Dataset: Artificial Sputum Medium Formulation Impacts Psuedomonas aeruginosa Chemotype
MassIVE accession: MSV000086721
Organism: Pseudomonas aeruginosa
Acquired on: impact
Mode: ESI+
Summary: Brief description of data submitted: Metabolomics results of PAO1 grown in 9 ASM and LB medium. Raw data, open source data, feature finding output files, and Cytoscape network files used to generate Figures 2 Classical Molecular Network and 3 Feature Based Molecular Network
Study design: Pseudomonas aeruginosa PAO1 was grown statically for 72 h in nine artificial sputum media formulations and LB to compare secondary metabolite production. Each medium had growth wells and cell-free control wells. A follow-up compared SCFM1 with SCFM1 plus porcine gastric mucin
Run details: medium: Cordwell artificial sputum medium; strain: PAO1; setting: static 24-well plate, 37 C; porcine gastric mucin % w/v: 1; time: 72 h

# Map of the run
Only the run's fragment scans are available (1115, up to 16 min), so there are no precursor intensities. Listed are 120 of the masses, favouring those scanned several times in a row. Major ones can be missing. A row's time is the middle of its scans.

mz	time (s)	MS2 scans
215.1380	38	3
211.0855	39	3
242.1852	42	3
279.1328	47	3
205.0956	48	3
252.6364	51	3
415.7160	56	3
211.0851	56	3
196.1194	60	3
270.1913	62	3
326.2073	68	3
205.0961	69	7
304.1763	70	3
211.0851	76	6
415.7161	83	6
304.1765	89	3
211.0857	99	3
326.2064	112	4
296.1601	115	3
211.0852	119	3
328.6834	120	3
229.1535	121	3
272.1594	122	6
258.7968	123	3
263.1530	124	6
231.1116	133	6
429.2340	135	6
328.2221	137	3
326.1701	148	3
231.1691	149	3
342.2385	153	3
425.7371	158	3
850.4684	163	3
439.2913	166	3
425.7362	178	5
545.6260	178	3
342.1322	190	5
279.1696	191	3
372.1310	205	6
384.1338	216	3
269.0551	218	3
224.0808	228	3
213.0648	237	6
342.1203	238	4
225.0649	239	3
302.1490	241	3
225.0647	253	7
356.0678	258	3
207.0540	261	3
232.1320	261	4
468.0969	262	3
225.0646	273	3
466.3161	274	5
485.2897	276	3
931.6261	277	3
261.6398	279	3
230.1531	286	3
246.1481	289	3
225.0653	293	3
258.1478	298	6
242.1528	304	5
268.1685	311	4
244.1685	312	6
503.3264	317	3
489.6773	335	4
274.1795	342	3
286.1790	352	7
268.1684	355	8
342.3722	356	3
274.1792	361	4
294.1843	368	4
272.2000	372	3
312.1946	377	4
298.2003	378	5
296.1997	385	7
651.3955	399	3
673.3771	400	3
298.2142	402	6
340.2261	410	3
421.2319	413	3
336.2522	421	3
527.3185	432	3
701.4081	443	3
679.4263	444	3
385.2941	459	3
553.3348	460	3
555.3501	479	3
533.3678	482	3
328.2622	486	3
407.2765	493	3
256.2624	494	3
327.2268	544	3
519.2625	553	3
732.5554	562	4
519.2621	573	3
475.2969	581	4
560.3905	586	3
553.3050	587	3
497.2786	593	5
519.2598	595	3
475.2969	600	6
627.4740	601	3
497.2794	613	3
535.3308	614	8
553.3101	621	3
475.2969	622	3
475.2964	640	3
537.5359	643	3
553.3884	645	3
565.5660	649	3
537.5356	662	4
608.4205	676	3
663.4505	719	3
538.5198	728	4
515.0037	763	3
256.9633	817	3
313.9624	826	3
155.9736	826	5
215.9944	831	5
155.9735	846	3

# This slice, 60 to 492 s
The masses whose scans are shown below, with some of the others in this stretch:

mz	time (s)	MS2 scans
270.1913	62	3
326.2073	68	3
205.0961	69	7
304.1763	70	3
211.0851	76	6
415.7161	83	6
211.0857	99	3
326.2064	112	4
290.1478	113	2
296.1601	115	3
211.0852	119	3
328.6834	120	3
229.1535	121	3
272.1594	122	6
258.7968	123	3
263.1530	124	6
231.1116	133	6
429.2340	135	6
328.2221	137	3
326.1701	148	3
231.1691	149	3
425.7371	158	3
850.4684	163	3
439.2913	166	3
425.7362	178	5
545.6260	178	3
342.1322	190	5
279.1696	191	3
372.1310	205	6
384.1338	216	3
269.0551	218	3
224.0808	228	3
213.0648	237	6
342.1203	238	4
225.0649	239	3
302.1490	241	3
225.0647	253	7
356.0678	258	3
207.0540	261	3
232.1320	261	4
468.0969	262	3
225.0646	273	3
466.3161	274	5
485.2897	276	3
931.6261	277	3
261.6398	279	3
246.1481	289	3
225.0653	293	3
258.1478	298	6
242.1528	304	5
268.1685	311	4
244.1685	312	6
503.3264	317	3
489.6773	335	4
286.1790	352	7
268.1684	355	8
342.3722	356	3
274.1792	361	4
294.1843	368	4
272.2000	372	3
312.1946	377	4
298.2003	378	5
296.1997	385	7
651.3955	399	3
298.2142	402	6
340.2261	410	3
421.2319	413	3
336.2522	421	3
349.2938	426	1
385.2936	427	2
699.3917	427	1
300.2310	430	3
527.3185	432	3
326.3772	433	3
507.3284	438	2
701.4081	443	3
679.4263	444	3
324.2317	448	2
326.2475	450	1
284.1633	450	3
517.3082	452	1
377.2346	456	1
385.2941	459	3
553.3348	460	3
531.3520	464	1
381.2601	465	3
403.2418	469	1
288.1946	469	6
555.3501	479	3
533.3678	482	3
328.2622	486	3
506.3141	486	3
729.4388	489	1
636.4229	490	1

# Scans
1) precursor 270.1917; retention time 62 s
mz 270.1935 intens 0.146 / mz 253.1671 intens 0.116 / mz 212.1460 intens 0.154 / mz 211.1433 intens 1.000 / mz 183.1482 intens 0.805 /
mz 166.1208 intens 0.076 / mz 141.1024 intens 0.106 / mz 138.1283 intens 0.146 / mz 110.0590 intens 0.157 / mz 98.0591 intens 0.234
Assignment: C12H24N5O2+; most likely C12H23N5O2 as [M+H]+. No structure assigned.
Structure candidates for C12H23N5O2 [M+H]+, most likely first:
cyclo(L-Leu-Arg), CC(C)CC1NC(=O)C(CCCNC(=N)N)NC1=O: 0.44
CCC(C)C1NC(=O)C(CCCNC(=N)N)NC1=O (in silico): 0.07
not listed: 0.49
Peak assignments:
270.1935: precursor
211.1433: C11H19N2O2+ loss of CH5N3
183.1482: C10H19N2O+ loss of C2H5N3O
141.1024: C7H13N2O+ loss of C5H11N3O
110.0590: C6H8NO+ loss of C6H16N4O
98.0591: C5H8NO+ loss of C7H16N4O

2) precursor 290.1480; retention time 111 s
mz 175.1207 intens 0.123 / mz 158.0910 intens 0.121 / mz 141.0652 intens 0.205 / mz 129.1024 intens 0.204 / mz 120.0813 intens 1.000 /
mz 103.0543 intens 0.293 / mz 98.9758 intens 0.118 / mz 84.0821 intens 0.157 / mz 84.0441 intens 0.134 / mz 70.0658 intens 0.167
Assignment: Tentative composition C15H20N3O3+.
Peak assignments:
158.0910: C6H12N3O2+ loss of C9H8O
141.0652: C6H9N2O2+ loss of C9H11NO
129.1024: C6H13N2O+ loss of C9H7NO2
120.0813: C8H10N+ loss of C7H10N2O3
103.0543: C8H7+ loss of C7H13N3O3
84.0441: C4H6NO+
70.0658: C4H8N+

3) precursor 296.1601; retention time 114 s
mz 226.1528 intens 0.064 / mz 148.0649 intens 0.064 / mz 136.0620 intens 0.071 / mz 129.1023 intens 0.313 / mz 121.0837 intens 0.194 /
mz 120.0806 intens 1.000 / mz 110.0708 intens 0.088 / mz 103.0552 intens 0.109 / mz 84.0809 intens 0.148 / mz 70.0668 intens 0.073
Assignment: Tentative composition C14H22N3O4+. This scan alone may not settle the call.
Peak assignments:
226.1528: C11H20N3O2+ loss of C3H2O2
129.1023: C6H13N2O+ loss of C8H9NO3
120.0806: C8H10N+ loss of C6H12N2O4
110.0708: C5H8N3+ loss of C9H14O4
84.0809: C5H10N+

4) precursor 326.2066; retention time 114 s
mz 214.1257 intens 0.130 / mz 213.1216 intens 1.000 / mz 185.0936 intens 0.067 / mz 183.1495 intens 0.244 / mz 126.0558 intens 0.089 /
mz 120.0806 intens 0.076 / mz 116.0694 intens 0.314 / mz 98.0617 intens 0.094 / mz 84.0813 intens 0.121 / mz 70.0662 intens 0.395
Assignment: [M+H]+ of C16H27N3O4; a weak lead is Ile-Pro-Pro, CCC(C)C(N)C(=O)N1CCCC1C(=O)N1CCCC1C(=O)O or something close to it.
Structure candidates for C16H27N3O4 [M+H]+, most likely first:
Ile-Pro-Pro, CCC(C)C(N)C(=O)N1CCCC1C(=O)N1CCCC1C(=O)O: 0.33
Leu-Pro-Pro, CC(C)CC(N)C(=O)N1CCCC1C(=O)N1CCCC1C(=O)O: 0.30
not listed: 0.37
Peak assignments:
213.1216: C10H17N2O3+ loss of C6H11NO
183.1495: C10H19N2O+ loss of C6H9NO3
120.0806: C8H10N+
116.0694: C5H10NO2+
84.0813: C5H10N+

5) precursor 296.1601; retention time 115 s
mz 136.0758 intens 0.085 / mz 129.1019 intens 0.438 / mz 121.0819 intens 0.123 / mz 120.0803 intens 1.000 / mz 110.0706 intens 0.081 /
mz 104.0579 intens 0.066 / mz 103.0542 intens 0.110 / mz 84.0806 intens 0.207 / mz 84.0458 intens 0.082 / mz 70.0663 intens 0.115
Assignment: Tentative composition C14H22N3O4+. This scan alone may not settle the call.
Peak assignments:
136.0758: C8H10NO+ loss of C6H12N2O3
129.1019: C6H13N2O+ loss of C8H9NO3
120.0803: C8H10N+ loss of C6H12N2O4
110.0706: C5H8N3+ loss of C9H14O4
103.0542: C8H7+ loss of C6H15N3O4
84.0806: C5H10N+

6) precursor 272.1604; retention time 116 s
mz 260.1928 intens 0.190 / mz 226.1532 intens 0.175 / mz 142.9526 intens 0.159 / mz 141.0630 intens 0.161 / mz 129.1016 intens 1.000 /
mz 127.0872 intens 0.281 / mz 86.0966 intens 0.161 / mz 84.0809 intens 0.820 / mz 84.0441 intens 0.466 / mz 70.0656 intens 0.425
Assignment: Tentative composition C12H22N3O4+.
Peak assignments:
226.1532: C11H20N3O2+ loss of CH2O2
129.1016: C6H13N2O+ loss of C6H9NO3
86.0966: C5H12N+ loss of C7H10N2O4
84.0809: C5H10N+ loss of C7H12N2O4
84.0441: C4H6NO+ loss of C8H16N2O3
70.0656: C4H8N+

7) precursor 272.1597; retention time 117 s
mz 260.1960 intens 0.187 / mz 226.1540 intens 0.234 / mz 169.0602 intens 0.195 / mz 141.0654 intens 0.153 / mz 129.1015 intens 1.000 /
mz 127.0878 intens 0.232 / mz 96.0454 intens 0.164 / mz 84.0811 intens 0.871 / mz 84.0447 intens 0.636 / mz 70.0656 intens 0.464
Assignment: Tentative composition C12H22N3O4+.
Peak assignments:
226.1540: C11H20N3O2+ loss of CH2O2
169.0602: C7H9N2O3+ loss of C5H13NO
141.0654: C6H9N2O2+ loss of C6H13NO2
129.1015: C6H13N2O+ loss of C6H9NO3
84.0811: C5H10N+ loss of C7H12N2O4
84.0447: C4H6NO+ loss of C8H16N2O3
70.0656: C4H8N+

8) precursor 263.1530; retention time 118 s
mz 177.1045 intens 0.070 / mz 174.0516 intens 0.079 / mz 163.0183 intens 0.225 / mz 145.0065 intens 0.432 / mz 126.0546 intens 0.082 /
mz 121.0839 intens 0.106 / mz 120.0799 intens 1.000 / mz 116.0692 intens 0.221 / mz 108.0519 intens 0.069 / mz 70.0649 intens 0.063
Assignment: By mass alone: 120.0799 C8H10N+, 116.0692 C5H10NO2+, 70.0649 C4H8N+. No confident formula. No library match.

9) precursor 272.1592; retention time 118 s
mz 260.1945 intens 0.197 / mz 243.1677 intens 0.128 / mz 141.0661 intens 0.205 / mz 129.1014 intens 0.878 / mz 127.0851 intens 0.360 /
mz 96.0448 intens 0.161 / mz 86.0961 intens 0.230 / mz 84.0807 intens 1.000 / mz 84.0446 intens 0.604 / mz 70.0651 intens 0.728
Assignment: Tentative composition C12H22N3O4+.
Peak assignments:
141.0661: C6H9N2O2+ loss of C6H13NO2
129.1014: C6H13N2O+ loss of C6H9NO3
127.0851: C6H11N2O+ loss of C6H11NO3
96.0448: C5H6NO+ loss of C7H16N2O3
86.0961: C5H12N+ loss of C7H10N2O4
84.0807: C5H10N+ loss of C7H12N2O4
84.0446: C4H6NO+ loss of C8H16N2O3
70.0651: C4H8N+

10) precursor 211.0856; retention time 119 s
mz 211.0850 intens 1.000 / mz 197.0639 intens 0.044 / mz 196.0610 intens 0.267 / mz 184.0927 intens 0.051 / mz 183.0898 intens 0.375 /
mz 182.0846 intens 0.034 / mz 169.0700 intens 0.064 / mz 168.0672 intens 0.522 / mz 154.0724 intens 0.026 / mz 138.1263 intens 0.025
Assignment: The ion is C13H11N2O+. This scan alone may not settle the call.

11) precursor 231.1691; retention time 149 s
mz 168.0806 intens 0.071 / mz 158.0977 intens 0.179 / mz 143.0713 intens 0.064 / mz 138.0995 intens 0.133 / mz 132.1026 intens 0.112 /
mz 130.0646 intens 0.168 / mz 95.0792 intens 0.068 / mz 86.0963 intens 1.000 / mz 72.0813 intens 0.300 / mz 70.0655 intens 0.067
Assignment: C11H23N2O3+; most likely C11H22N2O3 as [M+H]+. No structure assigned. Class: Carboxylic acids and derivatives.
Structure candidates for C11H22N2O3 [M+H]+, most likely first:
Leucylvaline, CC(C)CC(N)C(=O)NC(C(=O)O)C(C)C: 0.37
Valylleucine, CC(C)CC(NC(=O)C(N)C(C)C)C(=O)O: 0.05
not listed: 0.58
Peak assignments:
86.0963: C5H12N+ loss of C6H11NO3
72.0813: C4H10N+ loss of C7H13NO3
70.0655: C4H8N+ loss of C7H15NO3

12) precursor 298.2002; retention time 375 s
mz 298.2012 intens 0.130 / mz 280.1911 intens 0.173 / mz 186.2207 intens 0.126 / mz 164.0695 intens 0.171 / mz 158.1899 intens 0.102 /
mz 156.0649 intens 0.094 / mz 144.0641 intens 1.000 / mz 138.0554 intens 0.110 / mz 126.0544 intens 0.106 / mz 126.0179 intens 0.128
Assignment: C16H28NO4+; most likely C16H27NO4 as [M+H]+. No structure assigned.
Structure candidates for C16H27NO4 [M+H]+, most likely first:
CCCCCCCCCC(O)=C1C(=O)NC(CCO)C1=O: 0.26
3-oxo-C12 homoserine lactone, CCCCCCCCCC(=O)CC(=O)NC1CCOC1=O: 0.06
not listed: 0.68
Peak assignments:
298.2012: precursor
280.1911: C16H26NO3+ loss of H2O
158.1899: C10H24N+ loss of C6H4O4
156.0649: C7H10NO3+ loss of C9H18O
144.0641: C6H10NO3+ loss of C10H18O
138.0554: C7H8NO2+ loss of C9H20O2
126.0544: C6H8NO2+ loss of C10H20O2
126.0179: C5H4NO3+ loss of C11H24O

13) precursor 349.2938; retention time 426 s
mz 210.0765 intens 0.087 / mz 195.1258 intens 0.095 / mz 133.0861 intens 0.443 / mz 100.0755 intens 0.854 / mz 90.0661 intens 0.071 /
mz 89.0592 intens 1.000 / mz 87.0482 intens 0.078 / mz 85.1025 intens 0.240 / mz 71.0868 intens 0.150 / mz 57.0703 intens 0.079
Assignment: Tentative composition C19H41O5+.
Structure candidates for C19H40O5 [M+H]+, most likely first:
2-[2-[2-(2-undecoxyethoxy)ethoxy]ethoxy]ethanol, CCCCCCCCCCCOCCOCCOCCOCCO: 0.15
not listed: 0.85
Peak assignments:
57.0703: C4H9+

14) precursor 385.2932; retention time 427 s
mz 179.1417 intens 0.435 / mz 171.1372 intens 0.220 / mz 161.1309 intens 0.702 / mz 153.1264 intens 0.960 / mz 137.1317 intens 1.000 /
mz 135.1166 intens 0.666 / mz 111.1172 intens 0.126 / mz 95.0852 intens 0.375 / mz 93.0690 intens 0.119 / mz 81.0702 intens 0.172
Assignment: Tentative composition C22H41O5+.
Peak assignments:
179.1417: C12H19O+
171.1372: C10H19O2+
161.1309: C12H17+
153.1264: C10H17O+
137.1317: C10H17+
135.1166: C10H15+
111.1172: C8H15+
95.0852: C7H11+
93.0690: C7H9+
81.0702: C6H9+

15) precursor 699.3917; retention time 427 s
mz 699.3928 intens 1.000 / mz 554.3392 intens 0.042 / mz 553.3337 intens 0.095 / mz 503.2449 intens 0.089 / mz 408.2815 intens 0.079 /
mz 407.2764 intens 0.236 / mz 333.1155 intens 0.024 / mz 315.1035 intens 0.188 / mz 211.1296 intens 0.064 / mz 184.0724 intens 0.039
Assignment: C34H60NaO13+; most likely C34H60O13 as [M+Na]+. No structure assigned.
Structure candidates for C34H60O13 [M+Na]+, most likely first:
CCCCCCCC=CC(CC(=O)O)OC(=O)CC(CCCCCCC)OC1OC(C)C(O)C(O)C1OC1OC(C)C(O)C(O)C1O (in silico): 0.12
not listed: 0.88
Peak assignments:
699.3928: precursor
315.1035: C12H20NaO8+
211.1296: C10H20NaO3+

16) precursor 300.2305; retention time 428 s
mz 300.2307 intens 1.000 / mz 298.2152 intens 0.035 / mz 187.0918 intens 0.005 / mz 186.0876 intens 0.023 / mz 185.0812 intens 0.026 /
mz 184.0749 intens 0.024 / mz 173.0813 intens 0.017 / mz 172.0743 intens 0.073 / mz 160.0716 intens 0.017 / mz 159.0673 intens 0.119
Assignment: [M+H]+ of C20H29NO; a weak lead is 2-Undecyl-4(1H)-quinolinone, CCCCCCCCCCCc1cc(=O)c2ccccc2[nH]1 or something close to it.
Peak assignments:
300.2307: precursor
172.0743: C11H10NO+ loss of C9H20
159.0673: C10H9NO+•

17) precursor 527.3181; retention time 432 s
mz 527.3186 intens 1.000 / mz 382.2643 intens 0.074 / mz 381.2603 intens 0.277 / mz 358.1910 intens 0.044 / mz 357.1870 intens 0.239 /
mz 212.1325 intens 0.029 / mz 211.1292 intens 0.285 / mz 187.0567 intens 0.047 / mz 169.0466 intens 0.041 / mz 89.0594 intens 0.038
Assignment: Likely Rha-C10-C10, CCCCCCCC(CC(=O)O)OC(=O)CC(CCCCCCC)OC1OC(C)C(O)C(O)C1O or a close isomer (C26H48O9, [M+Na]+).
Peak assignments:
527.3186: precursor
381.2603: C20H38NaO5+ loss of C6H10O4
357.1870: C16H30NaO7+ loss of C10H18O2
211.1292: C10H20NaO3+
187.0567: C6H12NaO5+
169.0466: C6H10NaO4+
89.0594: C4H9O2+

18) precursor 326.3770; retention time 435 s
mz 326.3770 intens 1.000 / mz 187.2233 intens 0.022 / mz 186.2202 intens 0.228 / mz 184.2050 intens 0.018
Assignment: Likely Didecyl-dimethylammonium, CCCCCCCCCC[N+](C)(C)CCCCCCCCCC or a close isomer (C22H48N, [M]+).
Peak assignments:
326.3770: precursor
186.2202: C12H28N+ loss of C10H20
184.2050: C12H26N+ loss of C10H22

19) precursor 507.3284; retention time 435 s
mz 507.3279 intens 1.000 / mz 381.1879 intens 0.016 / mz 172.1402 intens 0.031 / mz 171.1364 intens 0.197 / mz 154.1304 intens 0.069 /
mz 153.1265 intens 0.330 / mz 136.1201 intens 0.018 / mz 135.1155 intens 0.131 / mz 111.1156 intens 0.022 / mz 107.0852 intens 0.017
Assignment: By mass alone: 135.1155 C10H15+, 111.1156 C8H15+, 107.0852 C8H11+. No confident formula. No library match.

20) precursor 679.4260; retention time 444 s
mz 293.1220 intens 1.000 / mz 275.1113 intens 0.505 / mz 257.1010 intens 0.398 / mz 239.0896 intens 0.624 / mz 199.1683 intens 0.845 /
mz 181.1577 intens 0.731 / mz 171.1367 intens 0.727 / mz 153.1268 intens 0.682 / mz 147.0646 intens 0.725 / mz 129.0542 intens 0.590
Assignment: [M+H]+ of C34H62O13; a weak lead is CCCCCCCCCC(CC(=O)OC(CCCCCCC)CC(=O)O)OC1OC(C)C(O)C(O)C1OC1OC(C)C(O)C(O)C1O or something close to it. Class: Fatty Acyls.
Structure candidates for C34H62O13 [M+H]+, most likely first:
CCCCCCCCCC(CC(=O)OC(CCCCCCC)CC(=O)O)OC1OC(C)C(O)C(O)C1OC1OC(C)C(O)C(O)C1O: 0.18
CCCCCCCCCC(CC(=O)O)OC(=O)CC(CCCCCCC)OC1OC(C)C(O)C(O)C1OC1OC(C)C(O)C(O)C1O: 0.14
not listed: 0.68
Peak assignments:
293.1220: C12H21O8+
275.1113: C12H19O7+
257.1010: C12H17O6+
239.0896: C12H15O5+
199.1683: C12H23O2+
181.1577: C12H21O+
171.1367: C10H19O2+
153.1268: C10H17O+
147.0646: C6H11O4+
129.0542: C6H9O3+

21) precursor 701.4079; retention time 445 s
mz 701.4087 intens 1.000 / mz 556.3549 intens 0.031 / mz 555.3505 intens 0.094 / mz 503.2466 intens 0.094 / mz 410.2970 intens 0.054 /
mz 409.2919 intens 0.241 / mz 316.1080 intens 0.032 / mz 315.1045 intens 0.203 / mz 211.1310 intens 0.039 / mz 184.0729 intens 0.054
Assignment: Comes out with scan 20, and the two masses fit one molecule, C34H62O13, as [M+H]+ there and [M+Na]+ here. Without that clue: [M+Na]+ of C34H62O13; a weak lead is CCCCCCCCCC(CC(=O)O)OC(=O)CC(CCCCCCC)OC1OC(C)C(O)C(O)C1OC1OC(C)C(O)C(O)C1O or something close to it. Class: Fatty Acyls.
Structure candidates for C34H62O13 [M+Na]+, most likely first:
CCCCCCCCCC(CC(=O)O)OC(=O)CC(CCCCCCC)OC1OC(C)C(O)C(O)C1OC1OC(C)C(O)C(O)C1O: 0.38
not listed: 0.62
Peak assignments:
701.4087: precursor
211.1310: C12H19O3+

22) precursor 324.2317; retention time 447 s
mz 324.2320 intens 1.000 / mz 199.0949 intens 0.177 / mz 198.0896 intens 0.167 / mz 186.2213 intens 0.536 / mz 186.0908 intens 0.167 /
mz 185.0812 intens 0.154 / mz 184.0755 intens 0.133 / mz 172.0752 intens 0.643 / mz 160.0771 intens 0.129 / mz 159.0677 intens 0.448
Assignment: Tentative composition C22H30NO+.
Peak assignments:
324.2320: precursor
198.0896: C13H12NO+ loss of C9H18
186.0908: C12H12NO+ loss of C10H18
184.0755: C12H10NO+ loss of C10H20
172.0752: C11H10NO+ loss of C11H20
159.0677: C10H9NO+•

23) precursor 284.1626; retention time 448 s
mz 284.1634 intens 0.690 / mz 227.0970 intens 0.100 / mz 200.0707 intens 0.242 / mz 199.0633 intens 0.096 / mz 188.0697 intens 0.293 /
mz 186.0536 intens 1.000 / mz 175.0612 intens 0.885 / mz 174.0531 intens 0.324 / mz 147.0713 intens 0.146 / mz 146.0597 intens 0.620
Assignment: Formula candidates: C18H22NO2+ 0.91. The first would be C18H21NO2 as [M+H]+. Assuming C18H22NO2+: peaks explained: 200.0707 C12H10NO2+, 188.0697 C11H10NO2+, 186.0536 C11H8NO2+, 146.0597 C9H8NO+. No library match.

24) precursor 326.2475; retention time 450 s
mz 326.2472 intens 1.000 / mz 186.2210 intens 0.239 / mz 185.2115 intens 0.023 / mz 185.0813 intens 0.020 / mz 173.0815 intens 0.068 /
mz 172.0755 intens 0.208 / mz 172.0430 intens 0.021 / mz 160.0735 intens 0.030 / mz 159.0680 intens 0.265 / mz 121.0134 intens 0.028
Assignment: C22H32NO+; most likely C22H31NO as [M+H]+. No structure assigned. Class: Quinolines and derivatives.
Structure candidates for C22H31NO [M+H]+, most likely first:
2-[(E)-tridec-4-enyl]-1H-quinolin-4-one, CCCCCCCCC=CCCCc1cc(=O)c2ccccc2[nH]1: 0.05
3-[(E)-dodec-1-enyl]-2-methyl-1H-quinolin-4-one, CCCCCCCCCCC=Cc1c(C)[nH]c2ccccc2c1=O: 0.04
2-[(Z)-dodec-5-enyl]-1-methylquinolin-4-one, CCCCCCC=CCCCCc1cc(=O)c2ccccc2n1C: 0.03
not listed: 0.88
Peak assignments:
326.2472: precursor
172.0755: C11H10NO+ loss of C11H22
159.0680: C10H9NO+•

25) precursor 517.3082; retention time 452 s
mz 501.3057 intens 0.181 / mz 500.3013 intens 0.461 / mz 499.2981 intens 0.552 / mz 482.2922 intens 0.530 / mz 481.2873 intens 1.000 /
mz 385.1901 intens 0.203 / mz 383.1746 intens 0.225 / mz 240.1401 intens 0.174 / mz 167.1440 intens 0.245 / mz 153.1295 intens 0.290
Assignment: Precursor loses H2O to 499.2981, 2 H2O to 481.2873. No confident formula. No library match.

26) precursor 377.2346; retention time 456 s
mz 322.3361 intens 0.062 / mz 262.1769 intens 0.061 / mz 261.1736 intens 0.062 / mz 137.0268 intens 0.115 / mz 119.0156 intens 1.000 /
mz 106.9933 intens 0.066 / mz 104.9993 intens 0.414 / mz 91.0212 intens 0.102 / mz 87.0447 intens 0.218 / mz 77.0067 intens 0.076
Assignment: C19H37O5S+; most likely C19H36O5S as [M+H]+. No structure assigned. Class: Carboxylic acids and derivatives.
Peak assignments:
137.0268: C4H9O3S+
119.0156: C4H7O2S+
104.9993: C3H5O2S+
91.0212: C3H7OS+
87.0447: C4H7O2+

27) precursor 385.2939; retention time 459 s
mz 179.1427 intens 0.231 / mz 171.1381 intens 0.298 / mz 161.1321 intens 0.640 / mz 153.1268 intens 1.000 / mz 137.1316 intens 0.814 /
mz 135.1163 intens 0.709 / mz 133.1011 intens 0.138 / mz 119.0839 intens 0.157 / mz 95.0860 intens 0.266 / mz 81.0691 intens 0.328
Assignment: Tentative composition C22H41O5+.
Peak assignments:
179.1427: C12H19O+
171.1381: C10H19O2+
161.1321: C12H17+
153.1268: C10H17O+
137.1316: C10H17+
135.1163: C10H15+
133.1011: C10H13+
95.0860: C7H11+
81.0691: C6H9+

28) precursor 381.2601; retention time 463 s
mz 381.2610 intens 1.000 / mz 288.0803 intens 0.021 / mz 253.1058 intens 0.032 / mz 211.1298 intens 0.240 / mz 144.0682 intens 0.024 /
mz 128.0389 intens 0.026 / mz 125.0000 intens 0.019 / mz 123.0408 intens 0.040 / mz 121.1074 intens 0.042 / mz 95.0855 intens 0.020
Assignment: Tentative composition C20H38NaO5+. This scan alone may not settle the call.
Peak assignments:
381.2610: precursor
211.1298: C10H20NaO3+ loss of C10H18O2
123.0408: C5H8NaO2+
95.0855: C7H11+

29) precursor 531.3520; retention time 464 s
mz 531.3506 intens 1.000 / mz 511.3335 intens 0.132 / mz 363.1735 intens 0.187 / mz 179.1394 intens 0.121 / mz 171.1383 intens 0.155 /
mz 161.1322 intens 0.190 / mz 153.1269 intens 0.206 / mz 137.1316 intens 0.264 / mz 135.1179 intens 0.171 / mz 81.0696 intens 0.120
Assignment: Tentative composition C28H51O9+.

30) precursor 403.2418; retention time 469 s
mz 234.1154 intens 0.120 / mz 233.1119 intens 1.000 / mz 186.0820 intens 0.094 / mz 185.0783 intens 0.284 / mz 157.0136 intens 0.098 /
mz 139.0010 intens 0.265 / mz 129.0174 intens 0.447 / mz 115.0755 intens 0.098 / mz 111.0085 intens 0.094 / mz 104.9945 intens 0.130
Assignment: By mass alone: 115.0755 C6H11O2+. No confident formula. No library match.

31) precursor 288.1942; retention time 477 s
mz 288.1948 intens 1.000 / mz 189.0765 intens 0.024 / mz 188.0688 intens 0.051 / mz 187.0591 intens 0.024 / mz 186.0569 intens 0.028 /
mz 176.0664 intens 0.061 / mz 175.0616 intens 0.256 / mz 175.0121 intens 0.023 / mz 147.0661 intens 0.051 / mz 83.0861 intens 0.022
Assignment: The ion is C18H26NO2+. This scan alone may not settle the call.
Peak assignments:
288.1948: precursor
188.0688: C11H10NO2+ loss of C7H16
175.0616: C10H9NO2+•
83.0861: C6H11+

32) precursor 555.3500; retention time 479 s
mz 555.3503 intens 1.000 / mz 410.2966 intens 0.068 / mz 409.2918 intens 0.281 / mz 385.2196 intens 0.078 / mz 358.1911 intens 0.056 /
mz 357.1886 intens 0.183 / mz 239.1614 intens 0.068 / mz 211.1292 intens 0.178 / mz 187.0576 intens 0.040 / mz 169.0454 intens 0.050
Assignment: [M+Na]+ of C28H52O9; a weak lead is CCCCCCCCCC(CC(=O)O)OC(=O)CC(CCCCCCC)OC1OC(C)C(O)C(O)C1O or something close to it. Class: Fatty Acyls.
Structure candidates for C28H52O9 [M+Na]+, most likely first:
CCCCCCCCCC(CC(=O)O)OC(=O)CC(CCCCCCC)OC1OC(C)C(O)C(O)C1O: 0.40
CCCCCCCCCC(CC(=O)OC(CCCCCCC)CC(=O)O)OC1OC(C)C(O)C(O)C1O: 0.15
not listed: 0.45
Peak assignments:
555.3503: precursor
409.2918: C22H42NaO5+ loss of C6H10O4
239.1614: C12H24NaO3+
211.1292: C10H20NaO3+
187.0576: C6H12NaO5+

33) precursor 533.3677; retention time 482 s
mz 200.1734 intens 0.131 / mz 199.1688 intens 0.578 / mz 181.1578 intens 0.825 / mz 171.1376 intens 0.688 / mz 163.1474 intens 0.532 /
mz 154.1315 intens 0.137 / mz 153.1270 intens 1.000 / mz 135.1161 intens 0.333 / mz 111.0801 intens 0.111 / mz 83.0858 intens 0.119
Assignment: Appears at about the same time as scan 32, and the two masses fit one molecule, C28H52O9, as [M+Na]+ there and [M+H]+ here. Going by this scan only: [M+H]+ of C28H52O9; a weak lead is CCCCCCCCCC(CC(=O)OC(CCCCCCC)CC(=O)O)OC1OC(C)C(O)C(O)C1O or something close to it.
Structure candidates for C28H52O9 [M+H]+, most likely first:
CCCCCCCCCC(CC(=O)OC(CCCCCCC)CC(=O)O)OC1OC(C)C(O)C(O)C1O: 0.26
CCCCCCCCCC(CC(=O)O)OC(=O)CC(CCCCCCC)OC1OC(C)C(O)C(O)C1O: 0.18
not listed: 0.56
Peak assignments:
199.1688: C12H23O2+
181.1578: C12H21O+
171.1376: C10H19O2+
163.1474: C12H19+
153.1270: C10H17O+
135.1161: C10H15+
111.0801: C7H11O+
83.0858: C6H11+

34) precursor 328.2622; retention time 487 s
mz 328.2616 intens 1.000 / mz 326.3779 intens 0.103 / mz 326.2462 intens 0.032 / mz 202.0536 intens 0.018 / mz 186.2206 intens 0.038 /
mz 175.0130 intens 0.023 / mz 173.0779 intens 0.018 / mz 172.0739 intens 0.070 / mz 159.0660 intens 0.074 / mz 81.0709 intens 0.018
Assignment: Tentative composition C22H34NO+.

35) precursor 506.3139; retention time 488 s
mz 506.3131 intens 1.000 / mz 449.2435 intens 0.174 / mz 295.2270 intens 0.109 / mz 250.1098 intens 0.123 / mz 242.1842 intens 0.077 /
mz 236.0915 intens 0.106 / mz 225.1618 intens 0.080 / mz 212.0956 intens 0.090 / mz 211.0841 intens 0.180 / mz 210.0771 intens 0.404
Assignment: No confident formula. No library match.

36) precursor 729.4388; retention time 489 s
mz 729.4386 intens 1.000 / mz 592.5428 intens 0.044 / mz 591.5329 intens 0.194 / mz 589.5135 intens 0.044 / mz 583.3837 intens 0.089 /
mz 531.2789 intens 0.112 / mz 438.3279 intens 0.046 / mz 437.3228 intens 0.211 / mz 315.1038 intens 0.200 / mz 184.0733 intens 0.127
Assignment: Precursor loses C6H10O4 to 583.3837. No confident formula. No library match.

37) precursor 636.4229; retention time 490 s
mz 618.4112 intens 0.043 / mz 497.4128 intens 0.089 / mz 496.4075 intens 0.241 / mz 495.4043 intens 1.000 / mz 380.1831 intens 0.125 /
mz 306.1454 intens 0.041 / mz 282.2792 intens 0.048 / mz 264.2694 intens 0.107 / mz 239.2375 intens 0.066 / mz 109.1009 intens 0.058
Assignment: A weak lead: PE 27:1;O, C32H62NO9P, [M+H]+.
Peak assignments:
618.4112: C32H61NO8P+ loss of H2O
495.4043: C30H55O5+ loss of C2H8NO4P
380.1831: C16H31NO7P+
306.1454: C13H25NO5P+
282.2792: C18H36NO+
109.1009: C8H13+

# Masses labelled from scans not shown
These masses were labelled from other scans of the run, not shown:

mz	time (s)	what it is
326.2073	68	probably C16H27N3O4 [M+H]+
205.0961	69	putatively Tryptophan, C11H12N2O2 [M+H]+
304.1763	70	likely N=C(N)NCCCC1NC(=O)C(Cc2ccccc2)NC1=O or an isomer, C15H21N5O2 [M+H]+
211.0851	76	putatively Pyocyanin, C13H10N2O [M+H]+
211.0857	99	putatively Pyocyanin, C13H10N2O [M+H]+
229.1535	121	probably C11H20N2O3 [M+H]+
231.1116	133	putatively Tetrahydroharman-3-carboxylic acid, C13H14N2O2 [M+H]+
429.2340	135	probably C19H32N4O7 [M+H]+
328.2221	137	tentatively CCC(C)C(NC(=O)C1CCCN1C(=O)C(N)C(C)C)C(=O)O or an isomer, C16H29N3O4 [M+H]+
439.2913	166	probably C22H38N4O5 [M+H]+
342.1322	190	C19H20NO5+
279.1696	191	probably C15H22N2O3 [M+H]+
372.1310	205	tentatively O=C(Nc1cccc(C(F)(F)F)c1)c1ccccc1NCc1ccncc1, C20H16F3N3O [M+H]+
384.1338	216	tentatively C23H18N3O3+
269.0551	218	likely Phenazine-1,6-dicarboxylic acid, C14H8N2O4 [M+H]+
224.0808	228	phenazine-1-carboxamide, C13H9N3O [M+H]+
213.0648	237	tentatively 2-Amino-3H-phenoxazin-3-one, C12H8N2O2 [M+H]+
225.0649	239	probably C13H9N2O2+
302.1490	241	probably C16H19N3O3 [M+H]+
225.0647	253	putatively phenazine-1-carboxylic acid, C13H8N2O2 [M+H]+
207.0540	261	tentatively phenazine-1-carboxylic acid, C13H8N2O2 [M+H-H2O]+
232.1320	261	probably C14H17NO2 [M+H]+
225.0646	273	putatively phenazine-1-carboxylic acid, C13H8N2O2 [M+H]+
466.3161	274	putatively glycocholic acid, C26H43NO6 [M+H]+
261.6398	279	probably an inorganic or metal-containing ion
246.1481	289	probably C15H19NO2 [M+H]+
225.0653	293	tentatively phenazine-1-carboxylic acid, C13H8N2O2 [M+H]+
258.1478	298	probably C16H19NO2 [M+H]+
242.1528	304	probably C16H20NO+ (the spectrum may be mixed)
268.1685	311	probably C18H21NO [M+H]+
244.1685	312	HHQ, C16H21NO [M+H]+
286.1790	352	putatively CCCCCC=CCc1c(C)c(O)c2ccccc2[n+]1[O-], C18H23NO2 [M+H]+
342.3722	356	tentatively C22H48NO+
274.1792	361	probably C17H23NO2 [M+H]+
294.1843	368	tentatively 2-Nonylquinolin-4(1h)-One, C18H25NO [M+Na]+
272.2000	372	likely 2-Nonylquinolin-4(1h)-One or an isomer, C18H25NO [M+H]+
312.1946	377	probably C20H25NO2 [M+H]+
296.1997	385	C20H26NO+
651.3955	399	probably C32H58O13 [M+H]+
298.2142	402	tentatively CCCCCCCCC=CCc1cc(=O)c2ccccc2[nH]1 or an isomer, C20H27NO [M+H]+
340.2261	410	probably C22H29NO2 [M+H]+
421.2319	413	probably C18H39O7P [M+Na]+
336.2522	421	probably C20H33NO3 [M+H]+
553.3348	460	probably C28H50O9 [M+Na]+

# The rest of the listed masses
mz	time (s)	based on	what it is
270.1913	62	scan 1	probably C12H23N5O2 [M+H]+
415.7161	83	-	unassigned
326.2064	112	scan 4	tentatively Ile-Pro-Pro or an isomer, C16H27N3O4 [M+H]+
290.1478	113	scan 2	tentatively C15H20N3O3+
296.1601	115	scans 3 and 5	tentatively C14H22N3O4+
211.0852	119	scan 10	probably C13H11N2O+
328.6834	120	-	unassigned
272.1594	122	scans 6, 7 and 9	tentatively C12H22N3O4+
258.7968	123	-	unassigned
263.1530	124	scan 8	unassigned
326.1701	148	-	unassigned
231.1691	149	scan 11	probably C11H22N2O3 [M+H]+
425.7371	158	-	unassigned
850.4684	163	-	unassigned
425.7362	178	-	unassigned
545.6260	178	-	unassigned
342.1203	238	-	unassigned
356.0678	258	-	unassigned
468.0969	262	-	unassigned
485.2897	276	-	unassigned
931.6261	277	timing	probably [2M+H]+ of the molecule that gives 466.3161 (putatively glycocholic acid)
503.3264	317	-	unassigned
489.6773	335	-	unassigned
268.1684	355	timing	probably [M+H-H2O]+ of the molecule that gives 286.1790 (putatively CCCCCC=CCc1c(C)c(O)c2ccccc2[n+]1[O-])
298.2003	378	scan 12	probably C16H27NO4 [M+H]+
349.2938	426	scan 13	tentatively C19H41O5+
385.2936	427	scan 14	tentatively C22H41O5+
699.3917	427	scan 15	probably C34H60O13 [M+Na]+
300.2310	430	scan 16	tentatively 2-Undecyl-4(1H)-quinolinone or an isomer, C20H29NO [M+H]+
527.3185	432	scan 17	likely Rha-C10-C10 or an isomer, C26H48O9 [M+Na]+
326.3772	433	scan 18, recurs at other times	likely Didecyl-dimethylammonium or an isomer, C22H48N [M]+, usually a lab contaminant (perhaps background, or a peak's tail)
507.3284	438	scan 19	unassigned
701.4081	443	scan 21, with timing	tentatively CCCCCCCCCC(CC(=O)O)OC(=O)CC(CCCCCCC)OC1OC(C)C(O)C(O)C1OC1OC(C)C(O)C(O)C1O or an isomer, C34H62O13 [M+Na]+, though it may just be [M+Na]+ of the molecule that gives 679.4263 (C34H62O13)
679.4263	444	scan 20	tentatively CCCCCCCCCC(CC(=O)OC(CCCCCCC)CC(=O)O)OC1OC(C)C(O)C(O)C1OC1OC(C)C(O)C(O)C1O or an isomer, C34H62O13 [M+H]+
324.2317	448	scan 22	tentatively C22H30NO+
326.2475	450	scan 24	probably C22H31NO [M+H]+
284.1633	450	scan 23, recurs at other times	unassigned (perhaps background, or a peak's tail)
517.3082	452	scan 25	unassigned
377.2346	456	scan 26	probably C19H36O5S [M+H]+
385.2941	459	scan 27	tentatively C22H41O5+
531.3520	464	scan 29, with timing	probably [M+H]+ of the molecule that gives 553.3348 (C28H50O9)
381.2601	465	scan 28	tentatively C20H38NaO5+
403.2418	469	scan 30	unassigned
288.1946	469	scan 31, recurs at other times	probably C18H26NO2+ (perhaps background, or a peak's tail)
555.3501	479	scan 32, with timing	tentatively CCCCCCCCCC(CC(=O)O)OC(=O)CC(CCCCCCC)OC1OC(C)C(O)C(O)C1O or an isomer, C28H52O9 [M+Na]+, though it may just be [M+Na]+ of the molecule that gives 533.3678 (C28H52O9)
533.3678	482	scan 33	tentatively CCCCCCCCCC(CC(=O)OC(CCCCCCC)CC(=O)O)OC1OC(C)C(O)C(O)C1O or an isomer, C28H52O9 [M+H]+
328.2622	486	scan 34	tentatively C22H34NO+
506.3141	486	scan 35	unassigned
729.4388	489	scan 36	unassigned
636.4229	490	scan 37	tentatively PE 27:1;O, C32H62NO9P [M+H]+

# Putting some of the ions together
- At 274 s, 2 masses probably come from one molecule, putatively glycocholic acid (C26H43NO6): 466.3161 [M+H]+ and 931.6261 [2M+H]+.
- At 352 s, 2 masses probably come from one molecule, putatively CCCCCC=CCc1c(C)c(O)c2ccccc2[n+]1[O-] (C18H23NO2): 286.1790 [M+H]+ and 268.1684 [M+H-H2O]+.
- At 460 s, 2 masses probably come from one molecule, C28H50O9: 553.3348 [M+Na]+ and 531.3520 [M+H]+.